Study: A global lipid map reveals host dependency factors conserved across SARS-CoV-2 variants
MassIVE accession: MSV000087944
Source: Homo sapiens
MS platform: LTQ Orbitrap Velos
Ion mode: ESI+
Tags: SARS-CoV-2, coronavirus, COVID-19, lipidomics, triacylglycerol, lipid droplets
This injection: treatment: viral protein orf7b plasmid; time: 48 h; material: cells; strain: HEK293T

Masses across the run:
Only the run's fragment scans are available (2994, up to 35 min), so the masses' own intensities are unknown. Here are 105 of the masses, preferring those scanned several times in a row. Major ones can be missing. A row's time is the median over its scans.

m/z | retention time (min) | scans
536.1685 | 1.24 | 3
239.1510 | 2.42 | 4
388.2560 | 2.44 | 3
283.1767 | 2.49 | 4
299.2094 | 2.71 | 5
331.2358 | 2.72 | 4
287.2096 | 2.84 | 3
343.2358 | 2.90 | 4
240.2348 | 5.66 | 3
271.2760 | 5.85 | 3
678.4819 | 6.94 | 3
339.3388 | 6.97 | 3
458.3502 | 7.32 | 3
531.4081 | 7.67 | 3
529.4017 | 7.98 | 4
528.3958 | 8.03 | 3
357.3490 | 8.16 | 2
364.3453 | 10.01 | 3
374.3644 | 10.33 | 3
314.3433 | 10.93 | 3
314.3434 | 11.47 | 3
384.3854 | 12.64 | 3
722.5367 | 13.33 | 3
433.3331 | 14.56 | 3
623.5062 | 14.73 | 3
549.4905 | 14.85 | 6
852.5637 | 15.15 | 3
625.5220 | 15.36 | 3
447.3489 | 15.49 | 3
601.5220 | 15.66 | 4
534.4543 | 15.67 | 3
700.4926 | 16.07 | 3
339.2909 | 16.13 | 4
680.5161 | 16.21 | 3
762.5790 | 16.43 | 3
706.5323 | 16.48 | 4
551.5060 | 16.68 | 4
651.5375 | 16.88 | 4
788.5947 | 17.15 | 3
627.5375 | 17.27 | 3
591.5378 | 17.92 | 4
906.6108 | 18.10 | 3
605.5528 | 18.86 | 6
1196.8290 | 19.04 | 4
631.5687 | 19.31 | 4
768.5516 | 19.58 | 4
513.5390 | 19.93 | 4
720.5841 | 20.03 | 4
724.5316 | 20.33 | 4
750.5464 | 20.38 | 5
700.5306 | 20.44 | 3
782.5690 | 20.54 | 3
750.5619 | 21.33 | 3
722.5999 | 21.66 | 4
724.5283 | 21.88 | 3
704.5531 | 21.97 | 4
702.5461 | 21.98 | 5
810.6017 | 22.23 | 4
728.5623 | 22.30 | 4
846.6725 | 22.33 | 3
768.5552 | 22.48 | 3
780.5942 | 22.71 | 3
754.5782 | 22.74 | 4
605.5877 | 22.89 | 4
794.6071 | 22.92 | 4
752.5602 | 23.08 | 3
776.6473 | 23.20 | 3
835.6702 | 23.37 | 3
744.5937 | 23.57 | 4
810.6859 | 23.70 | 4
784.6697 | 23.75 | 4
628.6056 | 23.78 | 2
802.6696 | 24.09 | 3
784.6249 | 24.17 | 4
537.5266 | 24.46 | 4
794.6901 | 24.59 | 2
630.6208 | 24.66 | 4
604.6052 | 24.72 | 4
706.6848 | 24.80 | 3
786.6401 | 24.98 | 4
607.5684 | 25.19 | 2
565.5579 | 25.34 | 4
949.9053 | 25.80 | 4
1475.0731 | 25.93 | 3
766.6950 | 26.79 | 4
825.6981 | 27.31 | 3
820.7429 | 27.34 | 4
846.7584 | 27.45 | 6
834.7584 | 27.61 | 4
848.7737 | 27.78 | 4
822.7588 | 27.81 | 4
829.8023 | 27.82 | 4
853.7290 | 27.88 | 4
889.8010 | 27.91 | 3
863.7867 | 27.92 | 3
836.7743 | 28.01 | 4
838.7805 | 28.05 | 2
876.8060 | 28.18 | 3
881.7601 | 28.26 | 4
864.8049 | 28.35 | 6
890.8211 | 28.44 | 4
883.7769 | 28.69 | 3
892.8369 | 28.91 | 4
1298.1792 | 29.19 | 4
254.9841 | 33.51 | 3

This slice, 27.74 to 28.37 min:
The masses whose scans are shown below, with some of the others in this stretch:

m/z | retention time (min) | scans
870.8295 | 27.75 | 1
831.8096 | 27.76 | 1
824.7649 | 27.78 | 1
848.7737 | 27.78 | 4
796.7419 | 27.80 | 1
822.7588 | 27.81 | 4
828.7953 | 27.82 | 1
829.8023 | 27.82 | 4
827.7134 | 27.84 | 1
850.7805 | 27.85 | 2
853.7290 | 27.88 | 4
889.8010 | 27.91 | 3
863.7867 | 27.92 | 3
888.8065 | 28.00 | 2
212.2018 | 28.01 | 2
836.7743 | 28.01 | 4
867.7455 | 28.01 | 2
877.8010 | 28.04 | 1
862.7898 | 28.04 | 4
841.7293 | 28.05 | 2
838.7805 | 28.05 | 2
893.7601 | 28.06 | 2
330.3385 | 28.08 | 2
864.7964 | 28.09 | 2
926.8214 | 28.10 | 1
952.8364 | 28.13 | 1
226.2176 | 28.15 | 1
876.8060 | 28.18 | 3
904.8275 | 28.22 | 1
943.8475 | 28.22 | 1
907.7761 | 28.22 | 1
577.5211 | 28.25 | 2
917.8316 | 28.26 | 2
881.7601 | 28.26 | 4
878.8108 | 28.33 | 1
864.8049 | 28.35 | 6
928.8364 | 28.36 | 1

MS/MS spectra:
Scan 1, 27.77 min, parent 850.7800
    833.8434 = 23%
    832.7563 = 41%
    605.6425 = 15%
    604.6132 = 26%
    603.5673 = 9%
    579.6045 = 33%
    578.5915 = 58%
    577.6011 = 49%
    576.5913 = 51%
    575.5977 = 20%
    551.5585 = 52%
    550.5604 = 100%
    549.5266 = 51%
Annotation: Ion formula probably C53H102NO6+. The selected precursor is its M+2 isotope peak.

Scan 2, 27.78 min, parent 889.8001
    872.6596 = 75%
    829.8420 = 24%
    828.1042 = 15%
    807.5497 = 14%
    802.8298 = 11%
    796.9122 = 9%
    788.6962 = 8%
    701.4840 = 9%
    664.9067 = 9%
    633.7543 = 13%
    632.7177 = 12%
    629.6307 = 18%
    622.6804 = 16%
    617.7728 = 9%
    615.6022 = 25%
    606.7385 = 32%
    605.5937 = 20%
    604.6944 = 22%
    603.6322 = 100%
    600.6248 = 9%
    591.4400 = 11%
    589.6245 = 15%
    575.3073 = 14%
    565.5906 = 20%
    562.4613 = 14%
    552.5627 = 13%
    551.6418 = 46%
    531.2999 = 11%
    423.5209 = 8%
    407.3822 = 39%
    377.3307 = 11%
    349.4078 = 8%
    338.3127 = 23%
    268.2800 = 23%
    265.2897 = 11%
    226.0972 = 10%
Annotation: Ion formula probably C55H105N2O6+. This ion alone may not settle the call.

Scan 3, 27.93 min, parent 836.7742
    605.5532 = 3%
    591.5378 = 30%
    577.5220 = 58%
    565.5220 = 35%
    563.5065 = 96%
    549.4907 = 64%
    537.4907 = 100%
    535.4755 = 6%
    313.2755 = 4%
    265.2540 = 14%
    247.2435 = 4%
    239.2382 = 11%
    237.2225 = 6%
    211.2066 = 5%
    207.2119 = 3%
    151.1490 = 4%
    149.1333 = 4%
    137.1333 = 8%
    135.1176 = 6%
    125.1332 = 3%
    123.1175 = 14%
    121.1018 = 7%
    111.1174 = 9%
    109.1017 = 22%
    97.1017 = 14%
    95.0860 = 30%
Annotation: triacylglycerol; TG 49:1; C52H98O6; [M+NH4]+. Only the total of carbons and double bonds is known.
Peak formulas, by exact mass: 95.0860 C7H11+ | 97.1017 C7H13+ | 109.1017 C8H13+ | 111.1174 C8H15+ | 121.1018 C9H13+ | 123.1175 C9H15+ | 135.1176 C10H15+ | 137.1333 C10H17+ | 149.1333 C11H17+ | 151.1490 C11H19+ | 211.2066 C14H27O+ | 237.2225 C16H29O+ | 239.2382 C16H31O+ | 247.2435 C18H31+ | 265.2540 C18H33O+ | 535.4755 C34H63O4+ | 537.4907 C34H65O4+ | 549.4907 C35H65O4+ | 563.5065 C36H67O4+ | 565.5220 C36H69O4+ | 577.5220 C37H69O4+ | 591.5378 C38H71O4+

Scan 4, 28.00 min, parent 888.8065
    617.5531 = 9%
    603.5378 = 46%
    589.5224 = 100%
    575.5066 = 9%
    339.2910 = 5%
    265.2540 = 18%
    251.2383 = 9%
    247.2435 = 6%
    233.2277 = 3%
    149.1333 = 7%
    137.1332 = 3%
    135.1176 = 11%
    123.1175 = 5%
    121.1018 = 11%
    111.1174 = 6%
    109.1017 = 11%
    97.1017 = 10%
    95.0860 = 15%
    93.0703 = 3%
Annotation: triacylglycerol; TG 53:3; C56H102O6; [M+NH4]+. Only the total of carbons and double bonds is known.
Peak formulas, by exact mass: 95.0860 C7H11+ | 97.1017 C7H13+ | 109.1017 C8H13+ | 111.1174 C8H15+ | 121.1018 C9H13+ | 123.1175 C9H15+ | 135.1176 C10H15+ | 149.1333 C11H17+ | 247.2435 C18H31+ | 251.2383 C17H31O+ | 265.2540 C18H33O+ | 339.2910 C21H39O3+ | 575.5066 C37H67O4+ | 589.5224 C38H69O4+ | 603.5378 C39H71O4+ | 617.5531 C40H73O4+

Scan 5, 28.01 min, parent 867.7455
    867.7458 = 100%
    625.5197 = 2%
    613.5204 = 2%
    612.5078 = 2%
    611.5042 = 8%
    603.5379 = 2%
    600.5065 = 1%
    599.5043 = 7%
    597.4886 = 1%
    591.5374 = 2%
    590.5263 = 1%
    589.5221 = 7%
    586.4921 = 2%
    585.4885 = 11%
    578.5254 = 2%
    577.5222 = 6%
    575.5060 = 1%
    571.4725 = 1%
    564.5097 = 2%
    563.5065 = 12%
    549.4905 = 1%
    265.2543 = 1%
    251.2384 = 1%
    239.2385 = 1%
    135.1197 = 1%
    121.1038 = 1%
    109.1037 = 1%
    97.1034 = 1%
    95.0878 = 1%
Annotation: C54H100NaO6+; most likely C54H100O6 as [M+Na]+. No structure assigned. Class: Glycerolipids.
Peak formulas, by exact mass: 239.2385 C16H31O+ | 251.2384 C17H31O+ | 265.2543 C18H33O+ | 549.4905 C35H65O4+ | 563.5065 C36H67O4+ | 571.4725 C35H64NaO4+ | 575.5060 C37H67O4+ | 577.5222 C37H69O4+ | 585.4885 C36H66NaO4+ | 589.5221 C38H69O4+ | 591.5374 C38H71O4+ | 597.4886 C37H66NaO4+ | 599.5043 C37H68NaO4+ | 603.5379 C39H71O4+ | 611.5042 C38H68NaO4+ | 625.5197 C39H70NaO4+ | 867.7458 precursor

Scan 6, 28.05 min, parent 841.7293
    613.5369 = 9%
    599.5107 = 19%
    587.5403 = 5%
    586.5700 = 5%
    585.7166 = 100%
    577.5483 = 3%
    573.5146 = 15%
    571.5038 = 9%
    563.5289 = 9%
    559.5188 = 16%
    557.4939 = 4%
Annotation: Elutes with scan 3, and together they fit one molecule, C52H98O6, as [M+NH4]+ there and [M+Na]+ here. So this ion is probably C52H98NaO6+.

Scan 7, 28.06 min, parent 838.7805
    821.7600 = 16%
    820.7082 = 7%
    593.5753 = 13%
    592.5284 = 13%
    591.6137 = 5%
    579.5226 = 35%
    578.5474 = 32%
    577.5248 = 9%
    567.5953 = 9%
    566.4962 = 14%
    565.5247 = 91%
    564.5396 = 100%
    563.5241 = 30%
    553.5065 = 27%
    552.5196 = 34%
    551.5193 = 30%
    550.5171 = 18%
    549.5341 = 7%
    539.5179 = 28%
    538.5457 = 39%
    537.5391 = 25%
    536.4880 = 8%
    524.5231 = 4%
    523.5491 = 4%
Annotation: Ion formula probably C52H102NO6+. The selected precursor is its M+2 isotope peak.

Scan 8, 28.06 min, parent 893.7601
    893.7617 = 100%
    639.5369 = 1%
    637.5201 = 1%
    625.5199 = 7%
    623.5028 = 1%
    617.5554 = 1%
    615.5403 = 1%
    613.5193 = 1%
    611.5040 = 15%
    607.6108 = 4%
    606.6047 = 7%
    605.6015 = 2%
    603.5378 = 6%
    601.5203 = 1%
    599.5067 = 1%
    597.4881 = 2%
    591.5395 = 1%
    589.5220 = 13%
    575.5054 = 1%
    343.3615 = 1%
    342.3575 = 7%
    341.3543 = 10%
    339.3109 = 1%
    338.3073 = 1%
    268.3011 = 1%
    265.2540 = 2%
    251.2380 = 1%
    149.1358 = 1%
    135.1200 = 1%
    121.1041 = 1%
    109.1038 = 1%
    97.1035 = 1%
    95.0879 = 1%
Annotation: Elutes with scan 4, and the two masses fit one molecule, C56H102O6, as [M+NH4]+ there and [M+Na]+ here. The ion is then C56H102NaO6+.
Peak formulas, by exact mass: 251.2380 C17H31O+ | 265.2540 C18H33O+ | 589.5220 C38H69O4+ | 591.5395 C38H71O4+ | 597.4881 C37H66NaO4+ | 599.5067 C39H67O4+ | 603.5378 C39H71O4+ | 611.5040 C38H68NaO4+ | 613.5193 C38H70NaO4+ | 617.5554 C40H73O4+ | 623.5028 C39H68NaO4+ | 625.5199 C39H70NaO4+ | 637.5201 C40H70NaO4+ | 893.7617 precursor

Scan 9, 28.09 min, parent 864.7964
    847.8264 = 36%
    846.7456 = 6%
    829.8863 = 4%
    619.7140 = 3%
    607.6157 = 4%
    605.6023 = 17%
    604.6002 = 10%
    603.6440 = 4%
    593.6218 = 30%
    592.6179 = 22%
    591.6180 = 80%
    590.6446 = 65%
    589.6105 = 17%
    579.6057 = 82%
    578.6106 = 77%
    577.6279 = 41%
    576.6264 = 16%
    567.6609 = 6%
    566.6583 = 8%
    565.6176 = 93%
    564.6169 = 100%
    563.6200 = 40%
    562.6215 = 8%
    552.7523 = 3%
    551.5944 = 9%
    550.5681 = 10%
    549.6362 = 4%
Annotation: Ion formula probably C54H104NO6+. The selected precursor is its M+2 isotope peak.

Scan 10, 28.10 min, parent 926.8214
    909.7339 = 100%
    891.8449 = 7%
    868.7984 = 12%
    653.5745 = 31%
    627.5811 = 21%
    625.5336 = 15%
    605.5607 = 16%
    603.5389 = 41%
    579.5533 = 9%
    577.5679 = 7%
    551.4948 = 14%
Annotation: The ion is C59H108NO6+.

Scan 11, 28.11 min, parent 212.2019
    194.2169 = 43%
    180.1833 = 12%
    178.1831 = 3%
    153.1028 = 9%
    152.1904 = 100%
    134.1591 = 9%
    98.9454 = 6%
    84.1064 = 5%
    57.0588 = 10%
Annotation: Ion formula probably C13H26NO+. Much of the strong signal is not assigned to this ion.

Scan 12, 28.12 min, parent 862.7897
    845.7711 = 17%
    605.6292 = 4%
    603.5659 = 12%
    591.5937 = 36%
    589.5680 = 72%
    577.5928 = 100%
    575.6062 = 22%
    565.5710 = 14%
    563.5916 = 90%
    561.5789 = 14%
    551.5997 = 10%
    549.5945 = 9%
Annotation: Appears at about the same time as scan 5, and the two masses fit one molecule, C54H100O6, as [M+Na]+ there and [M+NH4]+ here. That would make the ion C54H104NO6+.

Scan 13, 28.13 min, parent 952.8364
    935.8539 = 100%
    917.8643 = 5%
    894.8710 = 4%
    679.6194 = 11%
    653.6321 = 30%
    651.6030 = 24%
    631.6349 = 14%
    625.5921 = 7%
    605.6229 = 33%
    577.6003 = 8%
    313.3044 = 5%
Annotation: Ion formula probably C61H110NO6+.

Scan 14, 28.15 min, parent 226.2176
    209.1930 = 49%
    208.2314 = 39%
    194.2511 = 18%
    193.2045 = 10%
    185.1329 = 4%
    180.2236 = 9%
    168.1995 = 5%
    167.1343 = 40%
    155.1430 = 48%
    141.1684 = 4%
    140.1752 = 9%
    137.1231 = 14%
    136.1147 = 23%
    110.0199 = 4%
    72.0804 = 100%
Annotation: C14H28NO+; most likely C14H27NO as [M+H]+. No structure assigned.

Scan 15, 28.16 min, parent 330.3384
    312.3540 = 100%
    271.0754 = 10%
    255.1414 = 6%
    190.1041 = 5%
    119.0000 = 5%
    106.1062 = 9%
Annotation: Ion formula probably C20H44NO2+. Much of the strong signal is not assigned to this ion.

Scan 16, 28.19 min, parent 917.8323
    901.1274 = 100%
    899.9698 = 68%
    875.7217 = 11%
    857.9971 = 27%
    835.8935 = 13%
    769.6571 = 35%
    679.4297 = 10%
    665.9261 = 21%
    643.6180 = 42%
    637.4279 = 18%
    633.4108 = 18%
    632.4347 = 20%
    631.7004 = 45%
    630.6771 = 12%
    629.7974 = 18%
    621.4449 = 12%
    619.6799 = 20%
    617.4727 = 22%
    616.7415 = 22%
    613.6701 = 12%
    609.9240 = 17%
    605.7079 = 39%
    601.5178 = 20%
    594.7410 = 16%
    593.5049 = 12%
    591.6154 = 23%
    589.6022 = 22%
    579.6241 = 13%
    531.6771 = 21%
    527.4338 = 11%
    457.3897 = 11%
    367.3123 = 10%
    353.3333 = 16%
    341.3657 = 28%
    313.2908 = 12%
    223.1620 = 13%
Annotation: Ion formula probably C57H109N2O6+. This ion alone may not settle the call.

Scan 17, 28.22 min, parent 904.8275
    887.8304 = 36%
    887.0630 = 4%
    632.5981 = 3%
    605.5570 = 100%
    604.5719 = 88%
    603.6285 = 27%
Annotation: The ion is C57H108NO6+. The selected precursor is its M+2 isotope peak.

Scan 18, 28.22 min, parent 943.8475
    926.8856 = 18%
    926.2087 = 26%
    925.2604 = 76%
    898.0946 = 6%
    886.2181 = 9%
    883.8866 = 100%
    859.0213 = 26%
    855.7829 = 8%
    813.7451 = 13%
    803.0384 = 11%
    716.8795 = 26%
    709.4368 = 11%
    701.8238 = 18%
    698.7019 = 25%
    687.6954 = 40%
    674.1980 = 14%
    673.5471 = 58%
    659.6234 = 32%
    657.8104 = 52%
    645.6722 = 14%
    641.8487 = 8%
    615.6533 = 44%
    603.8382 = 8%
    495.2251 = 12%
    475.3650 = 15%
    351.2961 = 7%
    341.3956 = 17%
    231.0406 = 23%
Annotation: Ion formula probably C59H111N2O6+. This ion alone may not settle the call.

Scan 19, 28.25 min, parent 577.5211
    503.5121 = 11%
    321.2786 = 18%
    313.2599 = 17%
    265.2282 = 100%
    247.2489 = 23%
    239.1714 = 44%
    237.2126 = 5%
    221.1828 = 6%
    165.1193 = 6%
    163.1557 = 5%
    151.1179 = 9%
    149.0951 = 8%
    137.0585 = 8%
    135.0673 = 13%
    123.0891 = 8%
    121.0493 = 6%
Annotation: Ion formula probably C37H69O4+. This scan alone may not settle the call. Much of the strong signal is not assigned to this ion.

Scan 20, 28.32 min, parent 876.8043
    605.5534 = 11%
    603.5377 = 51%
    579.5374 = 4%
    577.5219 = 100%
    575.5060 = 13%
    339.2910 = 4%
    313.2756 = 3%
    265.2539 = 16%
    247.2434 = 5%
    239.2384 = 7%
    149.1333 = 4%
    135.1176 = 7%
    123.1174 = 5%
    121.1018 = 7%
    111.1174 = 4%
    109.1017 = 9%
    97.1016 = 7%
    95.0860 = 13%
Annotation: Lipid: TG 52:2 (C55H102O6, [M+NH4]+). Sum composition; the individual chains are not resolved.
Peak formulas, by exact mass: 95.0860 C7H11+ | 97.1016 C7H13+ | 109.1017 C8H13+ | 121.1018 C9H13+ | 123.1174 C9H15+ | 135.1176 C10H15+ | 239.2384 C16H31O+ | 247.2434 C18H31+ | 265.2539 C18H33O+ | 339.2910 C21H39O3+ | 575.5060 C37H67O4+ | 577.5219 C37H69O4+ | 579.5374 C37H71O4+ | 603.5377 C39H71O4+ | 605.5534 C39H73O4+

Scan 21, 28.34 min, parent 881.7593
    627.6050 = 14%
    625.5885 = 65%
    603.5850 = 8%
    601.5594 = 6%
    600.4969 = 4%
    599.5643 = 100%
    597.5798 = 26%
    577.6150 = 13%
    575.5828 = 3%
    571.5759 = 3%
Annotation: Comes out with scan 20, and the two masses fit one molecule, C55H102O6, as [M+NH4]+ there and [M+Na]+ here. So this ion is probably C55H102NaO6+.

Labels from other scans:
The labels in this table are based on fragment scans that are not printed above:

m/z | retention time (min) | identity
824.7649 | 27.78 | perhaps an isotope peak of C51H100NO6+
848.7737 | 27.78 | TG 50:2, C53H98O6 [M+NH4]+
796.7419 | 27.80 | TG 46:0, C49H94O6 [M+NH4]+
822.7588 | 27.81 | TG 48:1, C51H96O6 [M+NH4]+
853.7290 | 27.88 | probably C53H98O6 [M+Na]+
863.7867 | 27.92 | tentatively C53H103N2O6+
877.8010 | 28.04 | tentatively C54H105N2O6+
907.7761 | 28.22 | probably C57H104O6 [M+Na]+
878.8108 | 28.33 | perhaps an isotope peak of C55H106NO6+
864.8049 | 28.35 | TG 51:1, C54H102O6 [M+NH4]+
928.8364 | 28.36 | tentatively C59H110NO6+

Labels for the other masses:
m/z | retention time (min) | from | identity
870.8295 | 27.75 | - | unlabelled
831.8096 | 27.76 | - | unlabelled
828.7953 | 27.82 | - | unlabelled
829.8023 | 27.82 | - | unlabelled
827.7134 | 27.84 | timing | probably [M+Na]+ of the molecule that gives 822.7588 (TG 48:1)
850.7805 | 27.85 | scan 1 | perhaps an isotope peak of C53H102NO6+
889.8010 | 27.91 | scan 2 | tentatively C55H105N2O6+
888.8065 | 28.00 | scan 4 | TG 53:3, C56H102O6 [M+NH4]+
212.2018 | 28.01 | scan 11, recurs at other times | tentatively C13H26NO+ (the spectrum may be mixed) (perhaps background, or a peak's tail)
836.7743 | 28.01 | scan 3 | TG 49:1, C52H98O6 [M+NH4]+
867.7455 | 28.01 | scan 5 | probably C54H100O6 [M+Na]+
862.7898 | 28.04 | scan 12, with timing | probably [M+NH4]+ of the molecule that gives 867.7455 (C54H100O6)
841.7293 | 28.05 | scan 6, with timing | probably [M+Na]+ of the molecule that gives 836.7743 (TG 49:1)
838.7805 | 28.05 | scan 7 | perhaps an isotope peak of C52H102NO6+
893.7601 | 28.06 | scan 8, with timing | probably [M+Na]+ of the molecule that gives 888.8065 (TG 53:3)
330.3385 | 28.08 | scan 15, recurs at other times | tentatively C20H44NO2+ (the spectrum may be mixed) (perhaps background, or a peak's tail)
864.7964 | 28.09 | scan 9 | perhaps an isotope peak of C54H104NO6+
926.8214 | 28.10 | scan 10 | probably C59H108NO6+
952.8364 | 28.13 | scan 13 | tentatively C61H110NO6+
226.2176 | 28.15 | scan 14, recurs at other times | probably C14H27NO [M+H]+ (perhaps background, or a peak's tail)
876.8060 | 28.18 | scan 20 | TG 52:2, C55H102O6 [M+NH4]+
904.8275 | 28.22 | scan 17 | perhaps an isotope peak of C57H108NO6+
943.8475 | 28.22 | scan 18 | tentatively C59H111N2O6+
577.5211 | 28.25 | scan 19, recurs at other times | tentatively C37H69O4+ (the spectrum may be mixed) (perhaps background, or a peak's tail)
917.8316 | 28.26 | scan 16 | tentatively C57H109N2O6+
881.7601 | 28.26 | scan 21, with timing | probably [M+Na]+ of the molecule that gives 876.8060 (TG 52:2)

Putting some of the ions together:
- At 27.81 min, 2 masses probably come from one molecule, TG 48:1 (C51H96O6): 822.7588 [M+NH4]+ and 827.7134 [M+Na]+.
- At 28.00 min, 2 masses probably come from one molecule, TG 53:3 (C56H102O6): 888.8065 [M+NH4]+ and 893.7601 [M+Na]+.
- At 28.01 min, 2 masses probably come from one molecule, TG 49:1 (C52H98O6): 836.7743 [M+NH4]+ and 841.7293 [M+Na]+.
- At 28.01 min, 2 masses probably come from one molecule, C54H100O6: 867.7455 [M+Na]+ and 862.7898 [M+NH4]+.
- At 28.18 min, 2 masses probably come from one molecule, TG 52:2 (C55H102O6): 876.8060 [M+NH4]+ and 881.7601 [M+Na]+.